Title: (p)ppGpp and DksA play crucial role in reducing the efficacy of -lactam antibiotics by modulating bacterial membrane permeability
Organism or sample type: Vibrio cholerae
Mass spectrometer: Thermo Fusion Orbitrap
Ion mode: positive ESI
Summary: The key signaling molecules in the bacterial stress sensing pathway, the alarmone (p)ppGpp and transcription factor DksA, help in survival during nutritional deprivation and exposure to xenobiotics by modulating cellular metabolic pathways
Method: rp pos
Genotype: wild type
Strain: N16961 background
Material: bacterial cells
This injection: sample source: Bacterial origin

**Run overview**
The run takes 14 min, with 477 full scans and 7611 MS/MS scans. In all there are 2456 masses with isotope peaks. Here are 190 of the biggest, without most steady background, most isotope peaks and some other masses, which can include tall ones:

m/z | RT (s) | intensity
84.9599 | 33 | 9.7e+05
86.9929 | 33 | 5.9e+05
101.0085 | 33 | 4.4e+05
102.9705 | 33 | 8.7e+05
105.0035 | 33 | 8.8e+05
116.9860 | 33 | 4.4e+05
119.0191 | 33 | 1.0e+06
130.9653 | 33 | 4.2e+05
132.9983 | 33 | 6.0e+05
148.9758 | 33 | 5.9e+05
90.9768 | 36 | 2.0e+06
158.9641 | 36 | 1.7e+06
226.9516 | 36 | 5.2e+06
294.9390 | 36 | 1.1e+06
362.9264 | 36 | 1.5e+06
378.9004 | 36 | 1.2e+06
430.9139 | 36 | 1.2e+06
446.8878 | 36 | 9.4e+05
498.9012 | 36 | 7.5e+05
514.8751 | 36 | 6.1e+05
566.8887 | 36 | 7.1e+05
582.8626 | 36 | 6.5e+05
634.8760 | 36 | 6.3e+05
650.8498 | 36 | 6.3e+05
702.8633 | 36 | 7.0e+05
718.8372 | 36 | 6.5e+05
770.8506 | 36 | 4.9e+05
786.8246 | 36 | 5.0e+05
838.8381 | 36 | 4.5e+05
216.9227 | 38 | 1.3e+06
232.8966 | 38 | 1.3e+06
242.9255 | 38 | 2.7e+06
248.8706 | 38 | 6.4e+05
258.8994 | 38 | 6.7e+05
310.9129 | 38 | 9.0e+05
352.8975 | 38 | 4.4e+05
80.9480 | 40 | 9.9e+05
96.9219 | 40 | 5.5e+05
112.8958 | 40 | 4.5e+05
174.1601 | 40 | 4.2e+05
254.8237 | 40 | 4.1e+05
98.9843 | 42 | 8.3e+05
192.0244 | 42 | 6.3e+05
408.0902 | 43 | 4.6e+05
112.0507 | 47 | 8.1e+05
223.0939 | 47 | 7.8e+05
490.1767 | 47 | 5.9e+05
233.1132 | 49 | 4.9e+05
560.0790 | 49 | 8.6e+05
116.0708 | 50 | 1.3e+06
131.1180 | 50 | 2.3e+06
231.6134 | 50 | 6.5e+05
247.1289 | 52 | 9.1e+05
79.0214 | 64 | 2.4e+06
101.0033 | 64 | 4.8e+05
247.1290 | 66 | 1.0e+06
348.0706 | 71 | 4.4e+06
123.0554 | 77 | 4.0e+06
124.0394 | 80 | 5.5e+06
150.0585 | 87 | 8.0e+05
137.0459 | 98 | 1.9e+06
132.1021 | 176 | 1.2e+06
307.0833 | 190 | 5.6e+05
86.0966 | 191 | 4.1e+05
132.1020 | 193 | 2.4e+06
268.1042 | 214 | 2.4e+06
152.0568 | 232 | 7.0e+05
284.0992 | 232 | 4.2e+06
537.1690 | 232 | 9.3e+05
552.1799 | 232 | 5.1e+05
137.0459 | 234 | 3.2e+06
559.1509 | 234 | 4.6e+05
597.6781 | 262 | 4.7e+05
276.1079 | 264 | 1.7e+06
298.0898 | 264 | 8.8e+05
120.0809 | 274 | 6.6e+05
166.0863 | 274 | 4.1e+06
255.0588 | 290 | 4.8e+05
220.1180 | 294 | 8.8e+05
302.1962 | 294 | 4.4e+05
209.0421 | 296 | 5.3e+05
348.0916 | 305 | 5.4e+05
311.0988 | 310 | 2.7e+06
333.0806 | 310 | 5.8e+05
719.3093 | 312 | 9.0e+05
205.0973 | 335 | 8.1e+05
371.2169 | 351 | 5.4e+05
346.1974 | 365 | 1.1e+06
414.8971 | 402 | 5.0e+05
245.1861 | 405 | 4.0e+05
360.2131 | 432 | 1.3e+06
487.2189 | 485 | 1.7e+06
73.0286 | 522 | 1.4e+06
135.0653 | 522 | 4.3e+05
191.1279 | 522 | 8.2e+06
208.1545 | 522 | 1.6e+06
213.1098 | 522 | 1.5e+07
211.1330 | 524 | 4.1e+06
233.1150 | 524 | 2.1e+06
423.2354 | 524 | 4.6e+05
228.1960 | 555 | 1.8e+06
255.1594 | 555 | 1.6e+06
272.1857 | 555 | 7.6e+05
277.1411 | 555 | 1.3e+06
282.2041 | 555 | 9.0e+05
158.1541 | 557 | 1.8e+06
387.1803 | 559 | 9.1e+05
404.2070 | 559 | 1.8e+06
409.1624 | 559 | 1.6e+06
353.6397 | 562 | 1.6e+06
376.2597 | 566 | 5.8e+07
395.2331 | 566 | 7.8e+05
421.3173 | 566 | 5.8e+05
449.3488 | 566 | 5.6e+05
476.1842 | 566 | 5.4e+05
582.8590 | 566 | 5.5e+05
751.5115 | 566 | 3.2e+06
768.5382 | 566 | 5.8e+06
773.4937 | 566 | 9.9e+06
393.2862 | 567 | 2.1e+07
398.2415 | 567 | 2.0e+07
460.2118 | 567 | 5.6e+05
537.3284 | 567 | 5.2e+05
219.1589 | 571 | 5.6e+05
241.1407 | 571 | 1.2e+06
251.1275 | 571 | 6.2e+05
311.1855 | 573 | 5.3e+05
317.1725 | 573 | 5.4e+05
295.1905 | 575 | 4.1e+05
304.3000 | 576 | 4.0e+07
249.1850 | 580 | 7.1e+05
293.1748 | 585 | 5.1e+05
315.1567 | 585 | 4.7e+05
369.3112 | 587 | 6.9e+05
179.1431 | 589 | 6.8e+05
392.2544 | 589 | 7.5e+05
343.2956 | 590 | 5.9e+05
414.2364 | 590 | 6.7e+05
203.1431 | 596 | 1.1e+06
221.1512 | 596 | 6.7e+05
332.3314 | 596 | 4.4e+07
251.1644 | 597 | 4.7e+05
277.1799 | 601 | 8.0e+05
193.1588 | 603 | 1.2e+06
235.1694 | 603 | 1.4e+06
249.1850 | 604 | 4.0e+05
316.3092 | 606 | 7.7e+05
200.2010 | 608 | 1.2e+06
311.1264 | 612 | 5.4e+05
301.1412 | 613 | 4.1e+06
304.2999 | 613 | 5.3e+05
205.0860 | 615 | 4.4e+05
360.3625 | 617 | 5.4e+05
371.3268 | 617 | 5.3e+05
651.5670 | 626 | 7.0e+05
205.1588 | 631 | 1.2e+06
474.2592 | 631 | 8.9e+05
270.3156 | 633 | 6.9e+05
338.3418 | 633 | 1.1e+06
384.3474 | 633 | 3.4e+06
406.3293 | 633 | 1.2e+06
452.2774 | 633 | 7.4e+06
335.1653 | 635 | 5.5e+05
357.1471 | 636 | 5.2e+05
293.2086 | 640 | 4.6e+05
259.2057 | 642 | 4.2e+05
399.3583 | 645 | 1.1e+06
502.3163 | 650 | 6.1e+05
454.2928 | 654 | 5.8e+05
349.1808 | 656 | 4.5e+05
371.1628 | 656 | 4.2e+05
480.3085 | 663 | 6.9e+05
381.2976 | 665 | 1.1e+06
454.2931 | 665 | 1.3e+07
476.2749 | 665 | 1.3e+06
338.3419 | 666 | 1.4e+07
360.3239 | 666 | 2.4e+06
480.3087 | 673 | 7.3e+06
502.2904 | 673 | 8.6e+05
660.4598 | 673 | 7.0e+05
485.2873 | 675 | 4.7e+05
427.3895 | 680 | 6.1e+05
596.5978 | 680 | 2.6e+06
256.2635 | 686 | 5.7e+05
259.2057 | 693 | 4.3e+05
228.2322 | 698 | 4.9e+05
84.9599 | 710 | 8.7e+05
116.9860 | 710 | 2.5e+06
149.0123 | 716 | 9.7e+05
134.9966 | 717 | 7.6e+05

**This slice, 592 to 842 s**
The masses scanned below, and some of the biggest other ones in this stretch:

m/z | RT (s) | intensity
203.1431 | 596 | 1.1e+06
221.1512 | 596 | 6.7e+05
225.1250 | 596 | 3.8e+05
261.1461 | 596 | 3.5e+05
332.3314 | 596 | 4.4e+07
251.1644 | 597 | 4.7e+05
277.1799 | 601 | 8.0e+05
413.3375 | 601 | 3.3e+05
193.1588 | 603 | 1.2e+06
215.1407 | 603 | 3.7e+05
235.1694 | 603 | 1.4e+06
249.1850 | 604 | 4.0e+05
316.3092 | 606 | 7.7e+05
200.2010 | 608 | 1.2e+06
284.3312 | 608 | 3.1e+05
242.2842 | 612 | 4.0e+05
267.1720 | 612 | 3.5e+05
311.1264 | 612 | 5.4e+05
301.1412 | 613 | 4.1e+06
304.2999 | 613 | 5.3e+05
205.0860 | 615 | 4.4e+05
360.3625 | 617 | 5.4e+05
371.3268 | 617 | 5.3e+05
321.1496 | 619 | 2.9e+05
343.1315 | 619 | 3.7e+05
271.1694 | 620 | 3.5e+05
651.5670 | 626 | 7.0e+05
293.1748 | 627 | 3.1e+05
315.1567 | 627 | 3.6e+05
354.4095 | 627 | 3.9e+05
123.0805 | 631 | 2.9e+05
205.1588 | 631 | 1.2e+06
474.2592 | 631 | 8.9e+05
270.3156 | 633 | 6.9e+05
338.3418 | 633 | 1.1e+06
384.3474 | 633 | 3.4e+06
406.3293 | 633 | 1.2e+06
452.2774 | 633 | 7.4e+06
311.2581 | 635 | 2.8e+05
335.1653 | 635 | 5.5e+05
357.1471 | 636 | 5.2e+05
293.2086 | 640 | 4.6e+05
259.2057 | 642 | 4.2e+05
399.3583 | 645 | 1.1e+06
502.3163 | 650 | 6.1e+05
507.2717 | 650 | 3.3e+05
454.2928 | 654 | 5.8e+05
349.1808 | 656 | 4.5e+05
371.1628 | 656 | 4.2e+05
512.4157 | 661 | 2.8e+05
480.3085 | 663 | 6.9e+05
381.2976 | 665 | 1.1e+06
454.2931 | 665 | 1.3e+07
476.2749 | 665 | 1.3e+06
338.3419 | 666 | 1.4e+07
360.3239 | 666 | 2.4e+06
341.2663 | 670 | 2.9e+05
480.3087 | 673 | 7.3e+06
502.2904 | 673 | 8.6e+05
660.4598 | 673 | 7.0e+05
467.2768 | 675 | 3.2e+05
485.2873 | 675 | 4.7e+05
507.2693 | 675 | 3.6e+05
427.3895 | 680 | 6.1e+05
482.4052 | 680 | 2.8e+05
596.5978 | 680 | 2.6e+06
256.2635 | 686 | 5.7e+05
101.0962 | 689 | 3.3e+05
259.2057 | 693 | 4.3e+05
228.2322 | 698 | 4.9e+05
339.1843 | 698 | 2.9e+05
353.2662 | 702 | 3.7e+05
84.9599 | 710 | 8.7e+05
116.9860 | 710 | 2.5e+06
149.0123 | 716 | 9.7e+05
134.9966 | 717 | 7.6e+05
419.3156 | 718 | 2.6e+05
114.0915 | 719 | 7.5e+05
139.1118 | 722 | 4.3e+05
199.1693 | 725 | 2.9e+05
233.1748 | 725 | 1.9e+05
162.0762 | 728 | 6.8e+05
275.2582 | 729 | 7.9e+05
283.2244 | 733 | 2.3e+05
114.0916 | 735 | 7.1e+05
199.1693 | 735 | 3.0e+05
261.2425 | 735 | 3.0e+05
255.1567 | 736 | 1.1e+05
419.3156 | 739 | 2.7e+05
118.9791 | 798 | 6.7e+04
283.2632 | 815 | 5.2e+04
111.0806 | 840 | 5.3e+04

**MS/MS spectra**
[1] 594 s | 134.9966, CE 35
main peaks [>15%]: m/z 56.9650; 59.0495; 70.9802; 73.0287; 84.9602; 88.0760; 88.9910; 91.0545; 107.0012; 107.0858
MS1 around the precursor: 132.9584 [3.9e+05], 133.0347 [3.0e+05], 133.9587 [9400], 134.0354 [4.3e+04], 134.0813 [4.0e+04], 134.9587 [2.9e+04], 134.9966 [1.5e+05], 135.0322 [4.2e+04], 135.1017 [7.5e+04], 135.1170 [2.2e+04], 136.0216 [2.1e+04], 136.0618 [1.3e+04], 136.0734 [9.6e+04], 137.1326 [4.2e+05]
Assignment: Reads as metal adduct ion. The spectrum may be mixed.

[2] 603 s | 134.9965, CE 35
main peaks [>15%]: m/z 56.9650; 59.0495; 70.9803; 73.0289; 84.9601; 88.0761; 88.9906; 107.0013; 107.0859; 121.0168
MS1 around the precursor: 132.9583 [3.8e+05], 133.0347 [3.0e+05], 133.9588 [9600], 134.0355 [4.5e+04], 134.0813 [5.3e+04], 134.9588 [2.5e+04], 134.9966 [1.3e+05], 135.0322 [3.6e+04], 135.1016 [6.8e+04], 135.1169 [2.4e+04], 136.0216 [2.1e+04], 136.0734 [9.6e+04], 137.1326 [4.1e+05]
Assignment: Reads as metal adduct ion. The spectrum may be mixed.

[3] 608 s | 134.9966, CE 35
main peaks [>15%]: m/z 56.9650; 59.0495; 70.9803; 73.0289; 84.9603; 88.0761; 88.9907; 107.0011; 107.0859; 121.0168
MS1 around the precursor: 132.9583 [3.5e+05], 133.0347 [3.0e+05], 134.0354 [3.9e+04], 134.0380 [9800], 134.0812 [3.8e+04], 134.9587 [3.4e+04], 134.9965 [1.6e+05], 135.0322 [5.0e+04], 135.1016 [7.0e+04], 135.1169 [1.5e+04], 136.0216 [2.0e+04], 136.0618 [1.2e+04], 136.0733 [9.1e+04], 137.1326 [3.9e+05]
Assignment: Reads as metal adduct ion. The spectrum may be mixed.

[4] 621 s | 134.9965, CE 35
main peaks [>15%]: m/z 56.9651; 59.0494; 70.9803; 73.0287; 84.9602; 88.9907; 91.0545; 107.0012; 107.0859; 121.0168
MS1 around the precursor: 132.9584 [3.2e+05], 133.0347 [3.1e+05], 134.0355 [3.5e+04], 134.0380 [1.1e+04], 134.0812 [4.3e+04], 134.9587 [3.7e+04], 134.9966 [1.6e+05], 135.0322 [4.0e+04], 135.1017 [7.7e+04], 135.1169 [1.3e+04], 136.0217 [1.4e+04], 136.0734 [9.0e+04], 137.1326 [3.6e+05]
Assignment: Reads as metal adduct ion. The spectrum may be mixed.

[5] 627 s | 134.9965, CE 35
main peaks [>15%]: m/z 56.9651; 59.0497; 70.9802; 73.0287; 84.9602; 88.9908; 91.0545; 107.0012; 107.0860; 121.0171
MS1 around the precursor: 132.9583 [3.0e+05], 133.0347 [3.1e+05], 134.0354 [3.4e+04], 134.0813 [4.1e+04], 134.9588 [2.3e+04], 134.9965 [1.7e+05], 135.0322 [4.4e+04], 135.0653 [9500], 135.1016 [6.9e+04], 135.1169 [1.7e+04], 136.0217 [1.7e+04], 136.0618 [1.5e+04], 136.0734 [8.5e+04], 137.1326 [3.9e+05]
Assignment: Reads as metal adduct ion.

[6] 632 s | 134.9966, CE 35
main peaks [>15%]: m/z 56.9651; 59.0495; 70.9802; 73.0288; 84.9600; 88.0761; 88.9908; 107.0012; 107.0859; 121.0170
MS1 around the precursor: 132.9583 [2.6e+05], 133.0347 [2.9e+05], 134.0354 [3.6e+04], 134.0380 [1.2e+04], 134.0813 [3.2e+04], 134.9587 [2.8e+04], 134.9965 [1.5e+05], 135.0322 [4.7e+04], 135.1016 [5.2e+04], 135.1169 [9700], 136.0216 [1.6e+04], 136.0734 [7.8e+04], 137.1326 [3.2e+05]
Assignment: Reads as metal adduct ion. A better scan would help confirm this. The spectrum may be mixed.

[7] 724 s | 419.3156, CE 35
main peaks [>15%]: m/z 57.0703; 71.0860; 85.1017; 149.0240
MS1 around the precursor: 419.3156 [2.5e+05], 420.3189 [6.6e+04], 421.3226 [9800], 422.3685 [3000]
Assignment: Formula C26H42O4 ([M+H]+), rings plus double bonds: 6. No structure assigned.
Assigned peaks:
57.0703 = C4H9+
71.0860 = C5H11+
85.1017 = C6H13+
149.0240 = C8H5O3+

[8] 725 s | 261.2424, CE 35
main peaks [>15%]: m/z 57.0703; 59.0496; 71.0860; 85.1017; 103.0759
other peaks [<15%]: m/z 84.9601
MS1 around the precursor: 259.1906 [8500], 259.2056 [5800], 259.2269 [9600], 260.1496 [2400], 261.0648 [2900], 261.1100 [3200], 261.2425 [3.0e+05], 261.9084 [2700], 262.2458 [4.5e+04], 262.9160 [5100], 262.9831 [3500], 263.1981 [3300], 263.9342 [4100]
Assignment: Ion C15H33O3+, likely [M+H]+ of C15H32O3; structure open. Likely class: Organooxygen compounds.
Candidates for C15H32O3 [M+H]+, with the chance of each:
1-[2-(2-methoxyethoxy)ethoxy]decane, CCCCCCCCCCOCCOCCOC 0.45
not listed 0.55
Assigned peaks:
57.0703 = C4H9+
59.0496 = C3H7O+
71.0860 = C5H11+
85.1017 = C6H13+
103.0759 = C5H11O2+

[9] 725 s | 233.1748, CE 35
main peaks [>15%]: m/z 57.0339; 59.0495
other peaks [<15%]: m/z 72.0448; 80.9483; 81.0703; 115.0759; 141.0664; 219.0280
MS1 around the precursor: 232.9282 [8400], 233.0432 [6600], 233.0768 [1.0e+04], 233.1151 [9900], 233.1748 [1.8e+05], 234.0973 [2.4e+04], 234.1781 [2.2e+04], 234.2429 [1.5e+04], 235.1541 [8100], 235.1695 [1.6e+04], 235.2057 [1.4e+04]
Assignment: Composition C12H25O4+; not identified further.
Candidates, with the chance of each:
C=CCOCC(C)OCC(C)OCC(C)O as [M+H]+ 0.05
Tetrapropylene glycol, CC(O)COC(C)COC(C)COC(C)CO as [M+H-H2O]+ 0.05
not listed 0.90
Assigned peaks:
57.0339 = C3H5O+
59.0495 = C3H7O+
81.0703 = C6H9+
115.0759 = C6H11O2+

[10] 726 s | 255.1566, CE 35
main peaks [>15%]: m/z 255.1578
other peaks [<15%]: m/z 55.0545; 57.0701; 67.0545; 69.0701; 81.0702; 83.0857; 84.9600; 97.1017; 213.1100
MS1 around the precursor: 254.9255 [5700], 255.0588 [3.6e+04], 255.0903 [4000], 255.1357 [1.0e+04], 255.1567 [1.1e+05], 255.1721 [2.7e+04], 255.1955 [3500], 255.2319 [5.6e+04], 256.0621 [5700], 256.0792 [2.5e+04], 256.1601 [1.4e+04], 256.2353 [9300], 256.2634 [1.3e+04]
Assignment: Composition C12H24NaO4+; not identified further. Another ion of the same compound would help confirm this.
Assigned peaks:
55.0545 = C4H7+
57.0701 = C4H9+
67.0545 = C5H7+
69.0701 = C5H9+
81.0702 = C6H9+
83.0857 = C6H11+
97.1017 = C7H13+
213.1100 = C9H18NaO4+ (loss of C3H6)
255.1578 = C12H24NaO4+ (precursor)

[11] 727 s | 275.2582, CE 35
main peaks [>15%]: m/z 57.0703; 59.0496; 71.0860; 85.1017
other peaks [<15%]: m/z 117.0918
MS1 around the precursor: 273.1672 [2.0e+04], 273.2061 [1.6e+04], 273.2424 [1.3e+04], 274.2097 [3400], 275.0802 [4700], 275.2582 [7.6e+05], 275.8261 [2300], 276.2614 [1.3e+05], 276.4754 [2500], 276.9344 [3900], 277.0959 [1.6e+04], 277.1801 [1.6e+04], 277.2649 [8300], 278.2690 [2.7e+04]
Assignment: Ion C16H35O3+, likely [M+H]+ of C16H34O3; structure open.
Candidates for C16H34O3 [M+H]+, with the chance of each:
1-(1-decoxypropan-2-yloxy)propan-2-ol, CCCCCCCCCCOCC(C)OCC(C)O 0.11
CC(C)CCCC(C)CCOCC(C)OCC(C)O (in silico) 0.08
not listed 0.81
Assigned peaks:
57.0703 = C4H9+
59.0496 = C3H7O+
71.0860 = C5H11+
85.1017 = C6H13+
117.0918 = C6H13O2+

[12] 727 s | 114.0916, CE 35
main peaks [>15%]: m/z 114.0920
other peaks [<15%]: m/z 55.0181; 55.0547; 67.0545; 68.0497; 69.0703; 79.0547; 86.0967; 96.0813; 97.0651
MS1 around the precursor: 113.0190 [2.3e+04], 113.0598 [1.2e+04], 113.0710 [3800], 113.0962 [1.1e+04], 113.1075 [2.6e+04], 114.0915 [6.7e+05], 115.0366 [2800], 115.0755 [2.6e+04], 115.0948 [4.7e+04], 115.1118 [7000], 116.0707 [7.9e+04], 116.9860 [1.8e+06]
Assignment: Composition C6H12NO+; not identified further.
Assigned peaks:
55.0181 = C3H3O+ (loss of C3H9N)
55.0547 = C4H7+ (loss of C2H5NO)
67.0545 = C5H7+ (loss of CH5NO)
68.0497 = C4H6N+ (loss of C2H6O)
69.0703 = C5H9+ (loss of CH3NO)
79.0547 = C6H7+ (loss of H2O + NH3)
86.0967 = C5H12N+ (loss of CO)
96.0813 = C6H10N+ (loss of H2O)
97.0651 = C6H9O+ (loss of NH3)
114.0920 = C6H12NO+ (precursor)

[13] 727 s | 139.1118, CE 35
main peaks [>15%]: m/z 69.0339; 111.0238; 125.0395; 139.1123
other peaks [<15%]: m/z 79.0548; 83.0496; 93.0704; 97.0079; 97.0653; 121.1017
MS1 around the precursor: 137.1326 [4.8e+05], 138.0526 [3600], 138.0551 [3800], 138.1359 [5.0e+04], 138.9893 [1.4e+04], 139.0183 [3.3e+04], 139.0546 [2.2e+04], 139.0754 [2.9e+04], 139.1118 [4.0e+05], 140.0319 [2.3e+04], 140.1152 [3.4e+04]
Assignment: C9H14O, [M+H]+: Isophorone or an isomer (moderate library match). CC1=CC(=O)CC(C)(C)C1. Belongs to Organic oxygen compounds > Organooxygen compounds.
Assigned peaks:
69.0339 = C4H5O+ (loss of C5H10)
79.0548 = C6H7+ (loss of C3H8O)
83.0496 = C5H7O+ (loss of C4H8)
93.0704 = C7H9+ (loss of C2H6O)
97.0653 = C6H9O+ (loss of C3H6)
121.1017 = C9H13+ (loss of H2O)
139.1123 = C9H15O+ (precursor)

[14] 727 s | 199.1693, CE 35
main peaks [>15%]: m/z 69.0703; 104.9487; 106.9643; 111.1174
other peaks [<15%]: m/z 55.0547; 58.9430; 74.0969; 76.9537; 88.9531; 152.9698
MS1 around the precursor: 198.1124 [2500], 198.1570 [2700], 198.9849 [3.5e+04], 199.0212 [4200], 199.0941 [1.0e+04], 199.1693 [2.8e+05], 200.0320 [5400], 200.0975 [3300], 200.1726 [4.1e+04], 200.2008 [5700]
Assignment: Composition C12H23O2+; not identified further.
Assigned peaks:
55.0547 = C4H7+
69.0703 = C5H9+
111.1174 = C8H15+ (loss of C4H8O2)

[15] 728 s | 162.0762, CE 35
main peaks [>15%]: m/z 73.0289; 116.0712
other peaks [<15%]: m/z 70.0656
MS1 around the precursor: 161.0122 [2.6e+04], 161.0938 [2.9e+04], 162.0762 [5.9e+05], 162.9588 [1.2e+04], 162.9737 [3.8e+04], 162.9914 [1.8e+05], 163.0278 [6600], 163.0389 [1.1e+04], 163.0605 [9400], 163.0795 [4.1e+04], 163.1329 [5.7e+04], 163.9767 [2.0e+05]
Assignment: Composition C6H12NO4+; not identified further.
Assigned peaks:
70.0656 = C4H8N+ (loss of C2H4O4)
73.0289 = C3H5O2+ (loss of C3H7NO2)
116.0712 = C5H10NO2+ (loss of CH2O2)

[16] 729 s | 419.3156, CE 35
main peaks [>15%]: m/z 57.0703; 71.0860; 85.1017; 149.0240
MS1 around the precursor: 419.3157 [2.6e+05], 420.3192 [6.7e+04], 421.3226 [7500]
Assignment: Formula C26H42O4 ([M+H]+), rings plus double bonds: 6. No structure assigned.
Assigned peaks:
57.0703 = C4H9+
71.0860 = C5H11+
85.1017 = C6H13+
149.0240 = C8H5O3+

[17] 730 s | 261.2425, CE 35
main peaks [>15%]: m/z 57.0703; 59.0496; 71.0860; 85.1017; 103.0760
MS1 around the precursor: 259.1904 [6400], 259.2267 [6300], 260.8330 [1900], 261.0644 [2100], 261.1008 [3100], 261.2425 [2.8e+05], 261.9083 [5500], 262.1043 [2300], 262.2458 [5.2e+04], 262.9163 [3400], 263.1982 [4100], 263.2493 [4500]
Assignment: Ion C15H33O3+, likely [M+H]+ of C15H32O3; structure open. Likely class: Organooxygen compounds.
Candidates for C15H32O3 [M+H]+, with the chance of each:
1-[2-(2-methoxyethoxy)ethoxy]decane, CCCCCCCCCCOCCOCCOC 0.45
not listed 0.55
Assigned peaks:
57.0703 = C4H9+
59.0496 = C3H7O+
71.0860 = C5H11+
85.1017 = C6H13+
103.0760 = C5H11O2+

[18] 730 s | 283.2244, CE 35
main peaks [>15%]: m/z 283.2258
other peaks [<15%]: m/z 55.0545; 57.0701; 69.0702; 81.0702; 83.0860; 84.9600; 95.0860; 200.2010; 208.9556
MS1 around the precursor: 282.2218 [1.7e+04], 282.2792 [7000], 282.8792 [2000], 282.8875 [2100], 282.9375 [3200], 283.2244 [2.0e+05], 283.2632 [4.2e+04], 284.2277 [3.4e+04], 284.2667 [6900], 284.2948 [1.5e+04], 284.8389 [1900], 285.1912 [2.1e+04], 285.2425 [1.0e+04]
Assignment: Ion C15H32NaO3+, likely [M+Na]+ of C15H32O3; structure open. Likely class: Organooxygen compounds. Another ion of the same compound would help confirm this.
Assigned peaks:
55.0545 = C4H7+
57.0701 = C4H9+
69.0702 = C5H9+
81.0702 = C6H9+
83.0860 = C6H11+
95.0860 = C7H11+
283.2258 = C15H32NaO3+ (precursor)

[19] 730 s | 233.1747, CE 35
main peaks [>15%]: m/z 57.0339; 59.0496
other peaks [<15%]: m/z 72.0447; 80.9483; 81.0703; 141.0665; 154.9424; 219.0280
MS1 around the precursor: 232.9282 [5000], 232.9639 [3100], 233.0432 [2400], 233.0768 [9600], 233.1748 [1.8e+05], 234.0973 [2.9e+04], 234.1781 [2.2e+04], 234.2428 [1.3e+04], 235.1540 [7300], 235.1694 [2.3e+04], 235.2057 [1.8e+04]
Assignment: Composition C12H25O4+; not identified further.
Candidates, with the chance of each:
C=CCOCC(C)OCC(C)OCC(C)O as [M+H]+ 0.05
Tetrapropylene glycol, CC(O)COC(C)COC(C)COC(C)CO as [M+H-H2O]+ 0.05
not listed 0.90
Assigned peaks:
57.0339 = C3H5O+
59.0496 = C3H7O+
81.0703 = C6H9+

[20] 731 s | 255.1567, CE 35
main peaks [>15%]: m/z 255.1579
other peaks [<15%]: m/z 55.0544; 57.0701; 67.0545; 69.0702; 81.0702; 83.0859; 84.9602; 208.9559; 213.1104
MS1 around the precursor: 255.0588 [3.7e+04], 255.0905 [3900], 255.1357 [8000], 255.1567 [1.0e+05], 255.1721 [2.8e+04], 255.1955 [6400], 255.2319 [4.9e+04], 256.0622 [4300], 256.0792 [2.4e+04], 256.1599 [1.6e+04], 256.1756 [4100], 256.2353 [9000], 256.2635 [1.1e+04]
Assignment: Composition C12H24NaO4+; not identified further. Another ion of the same compound would help confirm this.
Assigned peaks:
55.0544 = C4H7+
57.0701 = C4H9+
67.0545 = C5H7+
69.0702 = C5H9+
81.0702 = C6H9+
83.0859 = C6H11+
213.1104 = C9H18NaO4+ (loss of C3H6)
255.1579 = C12H24NaO4+ (precursor)

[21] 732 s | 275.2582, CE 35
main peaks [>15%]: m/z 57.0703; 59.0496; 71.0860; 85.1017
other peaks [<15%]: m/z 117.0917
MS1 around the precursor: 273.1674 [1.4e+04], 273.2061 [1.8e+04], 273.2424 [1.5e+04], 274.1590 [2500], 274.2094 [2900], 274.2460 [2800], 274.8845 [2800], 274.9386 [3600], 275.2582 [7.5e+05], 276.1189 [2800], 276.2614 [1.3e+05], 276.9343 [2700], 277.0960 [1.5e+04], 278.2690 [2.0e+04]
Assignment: Ion C16H35O3+, likely [M+H]+ of C16H34O3; structure open.
Candidates for C16H34O3 [M+H]+, with the chance of each:
1-(1-decoxypropan-2-yloxy)propan-2-ol, CCCCCCCCCCOCC(C)OCC(C)O 0.11
CC(C)CCCC(C)CCOCC(C)OCC(C)O (in silico) 0.08
not listed 0.81
Assigned peaks:
57.0703 = C4H9+
59.0496 = C3H7O+
71.0860 = C5H11+
85.1017 = C6H13+
117.0917 = C6H13O2+

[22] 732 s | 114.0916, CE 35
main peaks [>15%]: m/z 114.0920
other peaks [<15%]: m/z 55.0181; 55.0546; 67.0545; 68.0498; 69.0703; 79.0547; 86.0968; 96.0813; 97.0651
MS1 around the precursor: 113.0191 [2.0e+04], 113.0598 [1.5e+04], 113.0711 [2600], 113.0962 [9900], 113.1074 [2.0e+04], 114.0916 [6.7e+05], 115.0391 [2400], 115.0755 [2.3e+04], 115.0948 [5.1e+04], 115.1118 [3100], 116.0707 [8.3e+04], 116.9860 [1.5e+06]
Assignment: Composition C6H12NO+; not identified further.
Assigned peaks:
55.0181 = C3H3O+ (loss of C3H9N)
55.0546 = C4H7+ (loss of C2H5NO)
67.0545 = C5H7+ (loss of CH5NO)
68.0498 = C4H6N+ (loss of C2H6O)
69.0703 = C5H9+ (loss of CH3NO)
79.0547 = C6H7+ (loss of H2O + NH3)
86.0968 = C5H12N+ (loss of CO)
96.0813 = C6H10N+ (loss of H2O)
97.0651 = C6H9O+ (loss of NH3)
114.0920 = C6H12NO+ (precursor)

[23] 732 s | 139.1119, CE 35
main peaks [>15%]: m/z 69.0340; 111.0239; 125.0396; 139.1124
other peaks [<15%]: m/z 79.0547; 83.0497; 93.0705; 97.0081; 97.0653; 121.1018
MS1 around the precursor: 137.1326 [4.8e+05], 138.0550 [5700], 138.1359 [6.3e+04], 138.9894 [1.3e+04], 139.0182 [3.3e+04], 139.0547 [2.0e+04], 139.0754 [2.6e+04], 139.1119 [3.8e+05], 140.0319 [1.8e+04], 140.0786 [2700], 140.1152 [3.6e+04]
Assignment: Tentative: Isophorone (C9H14O, [M+H]+), CC1=CC(=O)CC(C)(C)C1, or a close isomer. Compound class: Organic oxygen compounds / Organooxygen compounds.
Assigned peaks:
69.0340 = C4H5O+ (loss of C5H10)
79.0547 = C6H7+ (loss of C3H8O)
83.0497 = C5H7O+ (loss of C4H8)
93.0705 = C7H9+ (loss of C2H6O)
97.0653 = C6H9O+ (loss of C3H6)
121.1018 = C9H13+ (loss of H2O)
139.1124 = C9H15O+ (precursor)

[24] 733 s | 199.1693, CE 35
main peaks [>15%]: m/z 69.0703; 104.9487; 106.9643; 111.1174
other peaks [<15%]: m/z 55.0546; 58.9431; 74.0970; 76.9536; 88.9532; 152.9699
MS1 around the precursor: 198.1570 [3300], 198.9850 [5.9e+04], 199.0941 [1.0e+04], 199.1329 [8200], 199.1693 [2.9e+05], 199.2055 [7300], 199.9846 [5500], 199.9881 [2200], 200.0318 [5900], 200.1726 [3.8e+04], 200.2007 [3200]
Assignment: Composition C12H23O2+; not identified further.
Assigned peaks:
55.0546 = C4H7+
69.0703 = C5H9+
111.1174 = C8H15+ (loss of C4H8O2)

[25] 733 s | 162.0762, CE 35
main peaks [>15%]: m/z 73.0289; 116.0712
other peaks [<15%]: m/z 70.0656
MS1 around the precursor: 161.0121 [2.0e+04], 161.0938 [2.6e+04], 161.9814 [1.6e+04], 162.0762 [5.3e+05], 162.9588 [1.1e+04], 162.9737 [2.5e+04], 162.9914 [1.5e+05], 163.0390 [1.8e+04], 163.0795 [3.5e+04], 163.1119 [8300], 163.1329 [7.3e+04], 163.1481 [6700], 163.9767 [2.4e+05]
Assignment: Composition C6H12NO4+; not identified further.
Assigned peaks:
70.0656 = C4H8N+ (loss of C2H4O4)
73.0289 = C3H5O2+ (loss of C3H7NO2)
116.0712 = C5H10NO2+ (loss of CH2O2)

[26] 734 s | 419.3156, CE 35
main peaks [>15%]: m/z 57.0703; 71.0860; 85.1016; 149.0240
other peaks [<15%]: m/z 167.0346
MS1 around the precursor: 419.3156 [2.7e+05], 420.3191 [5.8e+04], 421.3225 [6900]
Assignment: Formula only (level 4): C26H42O4, [M+H]+.
Assigned peaks:
57.0703 = C4H9+
71.0860 = C5H11+
85.1016 = C6H13+
149.0240 = C8H5O3+
167.0346 = C8H7O4+

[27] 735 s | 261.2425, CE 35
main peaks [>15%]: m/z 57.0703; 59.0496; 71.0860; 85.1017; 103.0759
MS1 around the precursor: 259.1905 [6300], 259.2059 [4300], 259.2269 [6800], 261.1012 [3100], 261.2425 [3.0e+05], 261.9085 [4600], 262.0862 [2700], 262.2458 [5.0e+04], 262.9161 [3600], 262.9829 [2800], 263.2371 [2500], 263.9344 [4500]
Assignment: Ion C15H33O3+, likely [M+H]+ of C15H32O3; structure open. Likely class: Organooxygen compounds.
Candidates for C15H32O3 [M+H]+, with the chance of each:
1-[2-(2-methoxyethoxy)ethoxy]decane, CCCCCCCCCCOCCOCCOC 0.45
not listed 0.55
Assigned peaks:
57.0703 = C4H9+
59.0496 = C3H7O+
71.0860 = C5H11+
85.1017 = C6H13+
103.0759 = C5H11O2+

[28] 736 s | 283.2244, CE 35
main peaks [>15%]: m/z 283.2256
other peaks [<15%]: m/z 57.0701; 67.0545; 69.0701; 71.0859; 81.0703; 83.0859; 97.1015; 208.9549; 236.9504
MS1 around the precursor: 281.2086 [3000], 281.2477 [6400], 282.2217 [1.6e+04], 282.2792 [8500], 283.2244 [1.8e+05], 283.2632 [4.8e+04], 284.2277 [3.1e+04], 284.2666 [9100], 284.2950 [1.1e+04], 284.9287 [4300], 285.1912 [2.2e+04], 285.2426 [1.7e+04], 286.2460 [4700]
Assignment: Ion C15H32NaO3+, likely [M+Na]+ of C15H32O3; structure open. Likely class: Organooxygen compounds. Another ion of the same compound would help confirm this.
Assigned peaks:
57.0701 = C4H9+
67.0545 = C5H7+
69.0701 = C5H9+
71.0859 = C5H11+
81.0703 = C6H9+
83.0859 = C6H11+
97.1015 = C7H13+
283.2256 = C15H32NaO3+ (precursor)

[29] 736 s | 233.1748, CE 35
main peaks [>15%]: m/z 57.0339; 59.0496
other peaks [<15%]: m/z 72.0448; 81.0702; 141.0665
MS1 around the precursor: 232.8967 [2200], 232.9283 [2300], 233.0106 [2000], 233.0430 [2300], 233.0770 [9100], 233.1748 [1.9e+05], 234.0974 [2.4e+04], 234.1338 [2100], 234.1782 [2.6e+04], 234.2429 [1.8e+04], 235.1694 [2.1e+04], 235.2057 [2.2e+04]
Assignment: Composition C12H25O4+; not identified further.
Candidates, with the chance of each:
C=CCOCC(C)OCC(C)OCC(C)O as [M+H]+ 0.05
Tetrapropylene glycol, CC(O)COC(C)COC(C)COC(C)CO as [M+H-H2O]+ 0.05
not listed 0.90
Assigned peaks:
57.0339 = C3H5O+
59.0496 = C3H7O+
81.0702 = C6H9+

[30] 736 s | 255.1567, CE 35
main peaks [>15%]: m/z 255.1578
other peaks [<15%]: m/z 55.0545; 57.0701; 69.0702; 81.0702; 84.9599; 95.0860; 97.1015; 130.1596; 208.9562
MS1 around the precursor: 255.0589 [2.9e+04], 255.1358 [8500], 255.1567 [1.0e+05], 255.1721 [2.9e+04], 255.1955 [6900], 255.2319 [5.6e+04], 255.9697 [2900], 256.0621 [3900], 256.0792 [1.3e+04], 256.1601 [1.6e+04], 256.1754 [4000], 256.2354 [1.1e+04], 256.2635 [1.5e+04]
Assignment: Composition C12H24NaO4+; not identified further. Another ion of the same compound would help confirm this.
Assigned peaks:
55.0545 = C4H7+
57.0701 = C4H9+
69.0702 = C5H9+
81.0702 = C6H9+
95.0860 = C7H11+
97.1015 = C7H13+
255.1578 = C12H24NaO4+ (precursor)

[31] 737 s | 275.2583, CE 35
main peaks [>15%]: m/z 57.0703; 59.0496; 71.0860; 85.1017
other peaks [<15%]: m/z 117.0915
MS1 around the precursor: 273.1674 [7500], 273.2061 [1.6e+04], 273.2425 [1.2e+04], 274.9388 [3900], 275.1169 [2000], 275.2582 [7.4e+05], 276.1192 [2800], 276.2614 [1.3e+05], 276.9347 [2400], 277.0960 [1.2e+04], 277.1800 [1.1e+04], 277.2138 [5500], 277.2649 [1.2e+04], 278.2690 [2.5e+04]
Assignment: Ion C16H35O3+, likely [M+H]+ of C16H34O3; structure open.
Candidates for C16H34O3 [M+H]+, with the chance of each:
1-(1-decoxypropan-2-yloxy)propan-2-ol, CCCCCCCCCCOCC(C)OCC(C)O 0.11
CC(C)CCCC(C)CCOCC(C)OCC(C)O (in silico) 0.08
not listed 0.81
Assigned peaks:
57.0703 = C4H9+
59.0496 = C3H7O+
71.0860 = C5H11+
85.1017 = C6H13+
117.0915 = C6H13O2+

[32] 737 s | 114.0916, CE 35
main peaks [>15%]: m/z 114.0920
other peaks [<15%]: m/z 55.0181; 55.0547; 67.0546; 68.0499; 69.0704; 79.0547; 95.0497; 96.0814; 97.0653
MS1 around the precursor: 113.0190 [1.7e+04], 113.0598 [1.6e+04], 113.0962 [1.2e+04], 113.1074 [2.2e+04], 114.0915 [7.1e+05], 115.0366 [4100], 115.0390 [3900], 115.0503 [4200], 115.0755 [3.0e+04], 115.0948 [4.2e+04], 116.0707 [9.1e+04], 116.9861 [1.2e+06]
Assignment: Composition C6H12NO+; not identified further.
Assigned peaks:
55.0181 = C3H3O+ (loss of C3H9N)
55.0547 = C4H7+ (loss of C2H5NO)
67.0546 = C5H7+ (loss of CH5NO)
68.0499 = C4H6N+ (loss of C2H6O)
69.0704 = C5H9+ (loss of CH3NO)
79.0547 = C6H7+ (loss of H2O + NH3)
96.0814 = C6H10N+ (loss of H2O)
97.0653 = C6H9O+ (loss of NH3)
114.0920 = C6H12NO+ (precursor)

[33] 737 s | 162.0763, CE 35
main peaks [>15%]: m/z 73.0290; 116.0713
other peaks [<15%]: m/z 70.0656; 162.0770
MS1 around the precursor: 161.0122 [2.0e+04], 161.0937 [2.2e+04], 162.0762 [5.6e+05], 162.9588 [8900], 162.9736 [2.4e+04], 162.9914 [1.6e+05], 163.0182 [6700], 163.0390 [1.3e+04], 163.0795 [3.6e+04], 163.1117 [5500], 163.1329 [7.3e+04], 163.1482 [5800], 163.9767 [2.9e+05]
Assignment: Composition C6H12NO4+; not identified further.
Assigned peaks:
70.0656 = C4H8N+ (loss of C2H4O4)
73.0290 = C3H5O2+ (loss of C3H7NO2)
116.0713 = C5H10NO2+ (loss of CH2O2)
162.0770 = C6H12NO4+ (precursor)

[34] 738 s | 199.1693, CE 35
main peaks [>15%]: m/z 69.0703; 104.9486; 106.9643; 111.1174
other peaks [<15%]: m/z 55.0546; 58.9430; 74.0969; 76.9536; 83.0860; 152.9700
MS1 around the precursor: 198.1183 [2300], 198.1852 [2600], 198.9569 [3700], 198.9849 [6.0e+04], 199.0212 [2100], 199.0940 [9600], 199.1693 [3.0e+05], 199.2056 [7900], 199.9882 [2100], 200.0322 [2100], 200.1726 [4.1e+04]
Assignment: Composition C12H23O2+; not identified further.
Assigned peaks:
55.0546 = C4H7+
69.0703 = C5H9+
83.0860 = C6H11+
111.1174 = C8H15+ (loss of C4H8O2)

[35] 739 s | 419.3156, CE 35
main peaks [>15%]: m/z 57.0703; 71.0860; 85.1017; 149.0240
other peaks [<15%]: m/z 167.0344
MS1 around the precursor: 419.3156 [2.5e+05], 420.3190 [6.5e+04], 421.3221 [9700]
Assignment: Formula C26H42O4 ([M+H]+), rings plus double bonds: 6. No structure assigned.
Assigned peaks:
57.0703 = C4H9+
71.0860 = C5H11+
85.1017 = C6H13+
149.0240 = C8H5O3+
167.0344 = C8H7O4+

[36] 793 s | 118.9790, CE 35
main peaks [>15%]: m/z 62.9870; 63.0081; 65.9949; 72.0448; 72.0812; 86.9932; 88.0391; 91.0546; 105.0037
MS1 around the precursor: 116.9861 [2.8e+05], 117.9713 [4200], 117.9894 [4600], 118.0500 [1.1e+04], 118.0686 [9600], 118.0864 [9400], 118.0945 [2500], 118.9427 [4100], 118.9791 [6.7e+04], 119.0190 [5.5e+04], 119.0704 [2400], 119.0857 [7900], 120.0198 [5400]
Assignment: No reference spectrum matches. No confident formula. The spectrum may be mixed.

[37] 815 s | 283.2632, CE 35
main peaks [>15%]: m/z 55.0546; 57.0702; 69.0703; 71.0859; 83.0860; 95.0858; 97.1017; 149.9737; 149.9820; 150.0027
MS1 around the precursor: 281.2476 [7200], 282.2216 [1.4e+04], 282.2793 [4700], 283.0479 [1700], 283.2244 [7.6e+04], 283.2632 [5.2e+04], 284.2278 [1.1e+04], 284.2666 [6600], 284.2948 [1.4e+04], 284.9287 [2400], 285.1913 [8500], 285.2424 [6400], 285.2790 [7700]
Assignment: Composition C18H35O2+; not identified further.
Assigned peaks:
55.0546 = C4H7+
57.0702 = C4H9+
69.0703 = C5H9+
71.0859 = C5H11+
83.0860 = C6H11+
95.0858 = C7H11+
97.1017 = C7H13+

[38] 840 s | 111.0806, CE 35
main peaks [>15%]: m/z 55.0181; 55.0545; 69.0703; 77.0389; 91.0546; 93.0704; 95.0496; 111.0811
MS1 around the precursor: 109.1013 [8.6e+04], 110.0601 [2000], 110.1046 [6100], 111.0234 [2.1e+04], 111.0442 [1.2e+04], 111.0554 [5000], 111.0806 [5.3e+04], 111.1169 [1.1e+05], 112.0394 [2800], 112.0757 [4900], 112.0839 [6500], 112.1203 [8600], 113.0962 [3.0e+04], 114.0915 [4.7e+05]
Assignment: Ion C7H11O+, likely [M+H]+ of C7H10O; structure open. The spectrum may be mixed.
Assigned peaks:
55.0181 = C3H3O+ (loss of C4H8)
55.0545 = C4H7+ (loss of C3H4O)
69.0703 = C5H9+ (loss of C2H2O)
77.0389 = C6H5+
93.0704 = C7H9+ (loss of H2O)
95.0496 = C6H7O+ (loss of CH4)
111.0811 = C7H11O+ (precursor)

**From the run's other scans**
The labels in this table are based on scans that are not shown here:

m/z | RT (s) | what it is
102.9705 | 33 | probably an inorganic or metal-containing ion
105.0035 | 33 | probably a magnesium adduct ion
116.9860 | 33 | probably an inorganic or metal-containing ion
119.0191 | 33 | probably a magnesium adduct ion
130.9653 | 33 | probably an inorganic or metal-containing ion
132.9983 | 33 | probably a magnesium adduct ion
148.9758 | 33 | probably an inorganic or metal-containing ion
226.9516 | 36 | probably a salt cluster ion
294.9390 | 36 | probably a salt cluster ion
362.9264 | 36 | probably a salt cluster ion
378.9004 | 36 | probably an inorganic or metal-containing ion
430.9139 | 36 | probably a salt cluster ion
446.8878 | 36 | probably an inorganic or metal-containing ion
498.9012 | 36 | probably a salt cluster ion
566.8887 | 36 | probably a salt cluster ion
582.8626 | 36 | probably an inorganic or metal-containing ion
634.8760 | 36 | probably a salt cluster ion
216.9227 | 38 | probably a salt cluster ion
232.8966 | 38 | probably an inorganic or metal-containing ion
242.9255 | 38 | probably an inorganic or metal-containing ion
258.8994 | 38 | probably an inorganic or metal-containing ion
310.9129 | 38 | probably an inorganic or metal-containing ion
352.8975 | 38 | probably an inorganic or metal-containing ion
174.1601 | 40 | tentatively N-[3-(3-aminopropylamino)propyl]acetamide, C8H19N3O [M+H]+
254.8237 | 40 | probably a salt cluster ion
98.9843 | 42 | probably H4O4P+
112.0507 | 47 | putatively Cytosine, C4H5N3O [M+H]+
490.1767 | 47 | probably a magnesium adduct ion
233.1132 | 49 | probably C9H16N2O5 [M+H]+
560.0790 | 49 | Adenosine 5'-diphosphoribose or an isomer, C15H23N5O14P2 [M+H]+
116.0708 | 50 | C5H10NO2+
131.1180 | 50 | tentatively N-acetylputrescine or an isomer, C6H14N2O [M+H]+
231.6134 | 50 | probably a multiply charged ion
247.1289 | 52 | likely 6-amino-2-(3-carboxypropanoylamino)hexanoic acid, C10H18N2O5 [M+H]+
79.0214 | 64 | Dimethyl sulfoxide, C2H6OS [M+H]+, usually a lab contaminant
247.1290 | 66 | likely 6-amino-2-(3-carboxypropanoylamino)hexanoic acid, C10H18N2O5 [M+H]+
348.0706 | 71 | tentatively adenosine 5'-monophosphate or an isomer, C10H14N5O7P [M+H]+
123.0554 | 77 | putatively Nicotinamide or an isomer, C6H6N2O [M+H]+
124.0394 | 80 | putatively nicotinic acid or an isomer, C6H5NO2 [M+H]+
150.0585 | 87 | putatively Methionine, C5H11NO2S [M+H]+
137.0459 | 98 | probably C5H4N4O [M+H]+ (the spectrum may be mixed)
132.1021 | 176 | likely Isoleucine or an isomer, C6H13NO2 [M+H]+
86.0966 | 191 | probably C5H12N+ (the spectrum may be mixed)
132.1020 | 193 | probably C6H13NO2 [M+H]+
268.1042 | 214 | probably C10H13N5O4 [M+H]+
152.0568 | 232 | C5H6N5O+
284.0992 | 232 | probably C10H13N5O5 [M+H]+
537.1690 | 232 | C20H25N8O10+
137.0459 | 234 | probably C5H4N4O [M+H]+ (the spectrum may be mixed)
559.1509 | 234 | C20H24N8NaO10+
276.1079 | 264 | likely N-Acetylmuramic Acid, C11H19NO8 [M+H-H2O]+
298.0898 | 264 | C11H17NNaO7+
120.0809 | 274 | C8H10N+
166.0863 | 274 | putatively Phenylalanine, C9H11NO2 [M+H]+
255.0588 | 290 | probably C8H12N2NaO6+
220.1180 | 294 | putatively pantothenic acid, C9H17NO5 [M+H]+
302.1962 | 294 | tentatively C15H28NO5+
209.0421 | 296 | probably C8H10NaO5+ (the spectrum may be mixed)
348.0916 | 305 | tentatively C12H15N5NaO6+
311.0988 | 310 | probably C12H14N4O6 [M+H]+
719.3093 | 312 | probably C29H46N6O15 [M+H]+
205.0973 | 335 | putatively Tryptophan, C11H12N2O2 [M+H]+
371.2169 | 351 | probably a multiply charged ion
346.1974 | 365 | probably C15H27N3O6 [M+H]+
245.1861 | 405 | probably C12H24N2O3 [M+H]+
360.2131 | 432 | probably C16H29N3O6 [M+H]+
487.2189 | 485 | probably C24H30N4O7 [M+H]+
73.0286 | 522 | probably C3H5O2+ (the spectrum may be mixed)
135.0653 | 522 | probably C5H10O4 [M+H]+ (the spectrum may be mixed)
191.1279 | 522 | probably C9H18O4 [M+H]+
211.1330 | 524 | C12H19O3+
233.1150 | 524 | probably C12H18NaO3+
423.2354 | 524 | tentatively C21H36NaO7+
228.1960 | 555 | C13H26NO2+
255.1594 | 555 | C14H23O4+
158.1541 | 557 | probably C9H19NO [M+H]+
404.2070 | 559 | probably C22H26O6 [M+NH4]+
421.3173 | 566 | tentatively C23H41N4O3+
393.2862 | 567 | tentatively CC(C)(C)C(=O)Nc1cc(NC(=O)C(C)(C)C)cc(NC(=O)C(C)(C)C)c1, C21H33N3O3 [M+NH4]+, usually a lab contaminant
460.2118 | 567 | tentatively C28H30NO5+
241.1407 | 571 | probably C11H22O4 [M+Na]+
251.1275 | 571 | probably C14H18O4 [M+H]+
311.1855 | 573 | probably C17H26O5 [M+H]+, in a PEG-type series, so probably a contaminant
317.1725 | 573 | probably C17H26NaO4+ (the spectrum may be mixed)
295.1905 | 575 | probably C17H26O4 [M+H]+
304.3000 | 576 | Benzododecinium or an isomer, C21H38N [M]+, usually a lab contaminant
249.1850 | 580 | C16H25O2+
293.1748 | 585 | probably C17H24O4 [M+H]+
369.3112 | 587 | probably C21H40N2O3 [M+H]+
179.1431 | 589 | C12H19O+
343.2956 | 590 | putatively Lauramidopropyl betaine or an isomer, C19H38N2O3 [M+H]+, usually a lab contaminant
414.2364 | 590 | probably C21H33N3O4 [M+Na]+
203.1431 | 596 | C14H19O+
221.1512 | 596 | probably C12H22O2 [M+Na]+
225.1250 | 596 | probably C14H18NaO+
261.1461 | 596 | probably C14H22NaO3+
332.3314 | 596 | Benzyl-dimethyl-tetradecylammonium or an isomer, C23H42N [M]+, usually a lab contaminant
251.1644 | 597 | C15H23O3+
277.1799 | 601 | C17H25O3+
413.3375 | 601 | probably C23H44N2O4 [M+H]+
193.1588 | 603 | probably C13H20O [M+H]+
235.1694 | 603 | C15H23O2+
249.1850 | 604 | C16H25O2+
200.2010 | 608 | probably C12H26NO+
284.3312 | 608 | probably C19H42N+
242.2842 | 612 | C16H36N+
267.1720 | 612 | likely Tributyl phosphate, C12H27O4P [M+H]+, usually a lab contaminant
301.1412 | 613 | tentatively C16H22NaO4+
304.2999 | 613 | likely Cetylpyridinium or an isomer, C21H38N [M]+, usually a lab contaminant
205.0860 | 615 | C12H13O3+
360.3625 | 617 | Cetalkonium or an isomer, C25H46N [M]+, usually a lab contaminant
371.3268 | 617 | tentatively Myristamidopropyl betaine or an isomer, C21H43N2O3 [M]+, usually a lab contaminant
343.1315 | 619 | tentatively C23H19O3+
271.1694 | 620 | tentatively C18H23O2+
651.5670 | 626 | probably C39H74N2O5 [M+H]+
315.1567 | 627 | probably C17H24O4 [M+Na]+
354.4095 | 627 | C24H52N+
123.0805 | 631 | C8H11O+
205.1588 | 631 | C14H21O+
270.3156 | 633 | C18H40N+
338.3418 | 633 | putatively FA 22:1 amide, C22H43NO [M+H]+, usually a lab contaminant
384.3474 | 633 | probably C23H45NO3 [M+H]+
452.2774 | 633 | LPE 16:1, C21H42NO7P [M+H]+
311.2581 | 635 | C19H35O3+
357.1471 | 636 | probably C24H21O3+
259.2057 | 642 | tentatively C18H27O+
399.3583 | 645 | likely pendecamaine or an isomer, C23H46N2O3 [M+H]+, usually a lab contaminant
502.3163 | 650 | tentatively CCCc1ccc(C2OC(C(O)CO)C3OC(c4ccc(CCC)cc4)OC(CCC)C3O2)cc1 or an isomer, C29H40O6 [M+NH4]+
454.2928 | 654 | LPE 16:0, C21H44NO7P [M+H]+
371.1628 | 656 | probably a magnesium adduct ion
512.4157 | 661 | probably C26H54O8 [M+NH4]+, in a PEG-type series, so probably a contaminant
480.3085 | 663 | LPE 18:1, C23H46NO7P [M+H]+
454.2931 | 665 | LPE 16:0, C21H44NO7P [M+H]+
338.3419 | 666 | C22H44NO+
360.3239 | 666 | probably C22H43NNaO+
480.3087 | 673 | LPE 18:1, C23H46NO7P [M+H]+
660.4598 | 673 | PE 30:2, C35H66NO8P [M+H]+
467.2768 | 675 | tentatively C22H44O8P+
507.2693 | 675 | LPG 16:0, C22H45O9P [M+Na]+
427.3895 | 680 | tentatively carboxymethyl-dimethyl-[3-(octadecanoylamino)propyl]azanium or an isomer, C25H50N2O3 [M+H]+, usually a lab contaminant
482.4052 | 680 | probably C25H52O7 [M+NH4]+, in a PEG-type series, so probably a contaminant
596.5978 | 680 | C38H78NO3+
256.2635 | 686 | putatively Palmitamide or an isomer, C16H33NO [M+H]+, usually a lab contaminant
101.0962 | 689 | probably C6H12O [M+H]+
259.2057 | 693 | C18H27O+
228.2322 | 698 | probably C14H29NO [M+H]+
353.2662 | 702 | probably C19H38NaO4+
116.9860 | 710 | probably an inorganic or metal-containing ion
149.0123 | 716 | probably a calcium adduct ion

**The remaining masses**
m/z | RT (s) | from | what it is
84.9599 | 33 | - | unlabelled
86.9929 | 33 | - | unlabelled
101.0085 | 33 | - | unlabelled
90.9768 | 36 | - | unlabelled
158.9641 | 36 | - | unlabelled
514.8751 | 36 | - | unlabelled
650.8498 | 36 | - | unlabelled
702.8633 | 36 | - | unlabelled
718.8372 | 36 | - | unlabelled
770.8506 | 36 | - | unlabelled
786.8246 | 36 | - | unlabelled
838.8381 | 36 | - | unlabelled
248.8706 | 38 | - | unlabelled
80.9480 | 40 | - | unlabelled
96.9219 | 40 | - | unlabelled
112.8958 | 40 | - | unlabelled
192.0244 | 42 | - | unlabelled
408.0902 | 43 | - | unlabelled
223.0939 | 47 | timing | probably [2M+H]+ of the molecule that gives 112.0507 (putatively Cytosine)
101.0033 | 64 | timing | probably [M+Na]+ of the molecule that gives 79.0214 (Dimethyl sulfoxide), usually a lab contaminant
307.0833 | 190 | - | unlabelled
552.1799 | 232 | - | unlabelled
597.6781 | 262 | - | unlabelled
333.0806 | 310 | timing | probably [M+Na]+ of the molecule that gives 311.0988 (C12H14N4O6)
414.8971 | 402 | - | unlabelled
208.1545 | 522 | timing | probably [M+NH4]+ of the molecule that gives 191.1279 (C9H18O4)
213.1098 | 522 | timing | probably [M+Na]+ of the molecule that gives 191.1279 (C9H18O4)
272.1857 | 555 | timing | probably [M+NH4]+ of the molecule that gives 255.1594 (C14H22O4)
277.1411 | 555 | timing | probably [M+Na]+ of the molecule that gives 255.1594 (C14H22O4)
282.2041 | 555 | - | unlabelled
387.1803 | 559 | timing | probably [M+H]+ of the molecule that gives 404.2070 (C22H26O6)
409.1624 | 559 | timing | probably [M+Na]+ of the molecule that gives 404.2070 (C22H26O6)
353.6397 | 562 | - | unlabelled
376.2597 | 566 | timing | probably [M+H]+ of the molecule that gives 393.2862 (C21H33N3O3), usually a lab contaminant
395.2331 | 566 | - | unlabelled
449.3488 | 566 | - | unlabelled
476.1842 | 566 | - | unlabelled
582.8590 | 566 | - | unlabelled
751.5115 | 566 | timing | probably [2M+H]+ of the molecule that gives 393.2862 (C21H33N3O3), usually a lab contaminant
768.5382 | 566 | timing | probably [2M+NH4]+ of the molecule that gives 393.2862 (C21H33N3O3), usually a lab contaminant
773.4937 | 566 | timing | probably [2M+Na]+ of the molecule that gives 393.2862 (C21H33N3O3), usually a lab contaminant
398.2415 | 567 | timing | probably [M+Na]+ of the molecule that gives 393.2862 (C21H33N3O3), usually a lab contaminant
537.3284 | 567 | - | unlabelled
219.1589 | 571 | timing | probably [M+H]+ of the molecule that gives 241.1407 (C11H22O4)
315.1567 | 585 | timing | probably [M+Na]+ of the molecule that gives 293.1748 (C17H24O4)
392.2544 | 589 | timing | probably [M+H]+ of the molecule that gives 414.2364 (C21H33N3O4)
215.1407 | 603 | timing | probably [M+Na]+ of the molecule that gives 193.1588 (C13H20O)
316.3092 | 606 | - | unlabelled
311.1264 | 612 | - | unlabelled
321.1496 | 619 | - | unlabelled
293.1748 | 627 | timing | probably [M+H]+ of the molecule that gives 315.1567 (C17H24O4)
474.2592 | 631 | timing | probably [M+Na]+ of the molecule that gives 452.2774 (LPE 16:1)
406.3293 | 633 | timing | probably [M+Na]+ of the molecule that gives 384.3474 (C23H45NO3)
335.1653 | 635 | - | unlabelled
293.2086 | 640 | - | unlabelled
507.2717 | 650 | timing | probably [M+Na]+ of the molecule that gives 502.3163 (C29H40O6)
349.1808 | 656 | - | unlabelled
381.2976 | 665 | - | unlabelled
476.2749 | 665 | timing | probably [M+Na]+ of the molecule that gives 454.2931 (LPE 16:0)
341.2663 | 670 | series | probably an ethoxylated polymer, one of a series 44.026 Da apart in neutral mass
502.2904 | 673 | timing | probably [M+Na]+ of the molecule that gives 480.3087 (LPE 18:1)
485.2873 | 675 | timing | probably [M+H]+ of the molecule that gives 507.2693 (LPG 16:0)
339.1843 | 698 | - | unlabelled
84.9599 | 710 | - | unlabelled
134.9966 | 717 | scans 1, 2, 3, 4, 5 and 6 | probably a metal adduct ion
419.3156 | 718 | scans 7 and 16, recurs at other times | probably C26H42O4 [M+H]+ (perhaps background, or a peak's tail)
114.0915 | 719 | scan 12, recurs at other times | C6H12NO+ (perhaps background, or a peak's tail)
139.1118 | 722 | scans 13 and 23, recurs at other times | tentatively Isophorone or an isomer, C9H14O [M+H]+ (perhaps background, or a peak's tail)
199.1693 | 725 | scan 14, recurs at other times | C12H23O2+ (perhaps background, or a peak's tail)
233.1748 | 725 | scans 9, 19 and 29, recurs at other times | C12H25O4+ (perhaps background, or a peak's tail)
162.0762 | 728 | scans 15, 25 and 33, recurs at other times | C6H12NO4+ (perhaps background, or a peak's tail)
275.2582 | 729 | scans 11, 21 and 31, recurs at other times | probably C16H34O3 [M+H]+ (perhaps background, or a peak's tail)
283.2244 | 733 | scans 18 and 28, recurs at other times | probably C15H32O3 [M+Na]+ (perhaps background, or a peak's tail)
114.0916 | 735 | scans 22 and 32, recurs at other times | C6H12NO+ (perhaps background, or a peak's tail)
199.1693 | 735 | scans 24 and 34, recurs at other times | C12H23O2+ (perhaps background, or a peak's tail)
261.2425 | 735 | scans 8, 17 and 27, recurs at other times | probably C15H32O3 [M+H]+ (perhaps background, or a peak's tail)
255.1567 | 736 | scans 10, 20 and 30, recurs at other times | probably C12H24NaO4+ (perhaps background, or a peak's tail)
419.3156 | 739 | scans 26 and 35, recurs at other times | probably C26H42O4 [M+H]+ (perhaps background, or a peak's tail)
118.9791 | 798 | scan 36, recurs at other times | unlabelled (perhaps background, or a peak's tail)
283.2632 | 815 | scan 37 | C18H35O2+
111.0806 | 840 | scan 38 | probably C7H10O [M+H]+ (the spectrum may be mixed)

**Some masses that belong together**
- At 47 s, 2 masses probably come from one molecule, putatively Cytosine (C4H5N3O): 112.0507 [M+H]+ and 223.0939 [2M+H]+.
- At 64 s, 2 masses probably come from one molecule, Dimethyl sulfoxide (C2H6OS), usually a lab contaminant: 79.0214 [M+H]+ and 101.0033 [M+Na]+.
- At 310 s, 2 masses probably come from one molecule, C12H14N4O6: 311.0988 [M+H]+ and 333.0806 [M+Na]+.
- At 522 s, 3 masses probably come from one molecule, C9H18O4: 191.1279 [M+H]+, 213.1098 [M+Na]+ and 208.1545 [M+NH4]+.
- At 555 s, 3 masses probably come from one molecule, C14H22O4: 255.1594 [M+H]+, 277.1411 [M+Na]+ and 272.1857 [M+NH4]+.
- At 559 s, 3 masses probably come from one molecule, C22H26O6: 404.2070 [M+NH4]+, 387.1803 [M+H]+ and 409.1624 [M+Na]+.
- At 567 s, 6 masses probably come from one molecule, tentatively CC(C)(C)C(=O)Nc1cc(NC(=O)C(C)(C)C)cc(NC(=O)C(C)(C)C)c1 (C21H33N3O3), usually a lab contaminant: 393.2862 [M+NH4]+, 376.2597 [M+H]+, 398.2415 [M+Na]+, 751.5115 [2M+H]+, 773.4937 [2M+Na]+ and 768.5382 [2M+NH4]+.
- At 571 s, 2 masses probably come from one molecule, C11H22O4: 241.1407 [M+Na]+ and 219.1589 [M+H]+.
- At 585 s, 2 masses probably come from one molecule, C17H24O4: 293.1748 [M+H]+ and 315.1567 [M+Na]+.
- At 590 s, 2 masses probably come from one molecule, C21H33N3O4: 414.2364 [M+Na]+ and 392.2544 [M+H]+.
- At 603 s, 2 masses probably come from one molecule, C13H20O: 193.1588 [M+H]+ and 215.1407 [M+Na]+.
- At 627 s, 2 masses probably come from one molecule, C17H24O4: 315.1567 [M+Na]+ and 293.1748 [M+H]+.
- At 633 s, 2 masses probably come from one molecule, LPE 16:1 (C21H42NO7P): 452.2774 [M+H]+ and 474.2592 [M+Na]+.
- At 633 s, 2 masses probably come from one molecule, C23H45NO3: 384.3474 [M+H]+ and 406.3293 [M+Na]+.
- At 650 s, 2 masses probably come from one molecule, tentatively CCCc1ccc(C2OC(C(O)CO)C3OC(c4ccc(CCC)cc4)OC(CCC)C3O2)cc1 or an isomer (C29H40O6): 502.3163 [M+NH4]+ and 507.2717 [M+Na]+.
- At 665 s, 2 masses probably come from one molecule, LPE 16:0 (C21H44NO7P): 454.2931 [M+H]+ and 476.2749 [M+Na]+.
- At 673 s, 2 masses probably come from one molecule, LPE 18:1 (C23H46NO7P): 480.3087 [M+H]+ and 502.2904 [M+Na]+.
- At 675 s, 2 masses probably come from one molecule, LPG 16:0 (C22H45O9P): 507.2693 [M+Na]+ and 485.2873 [M+H]+.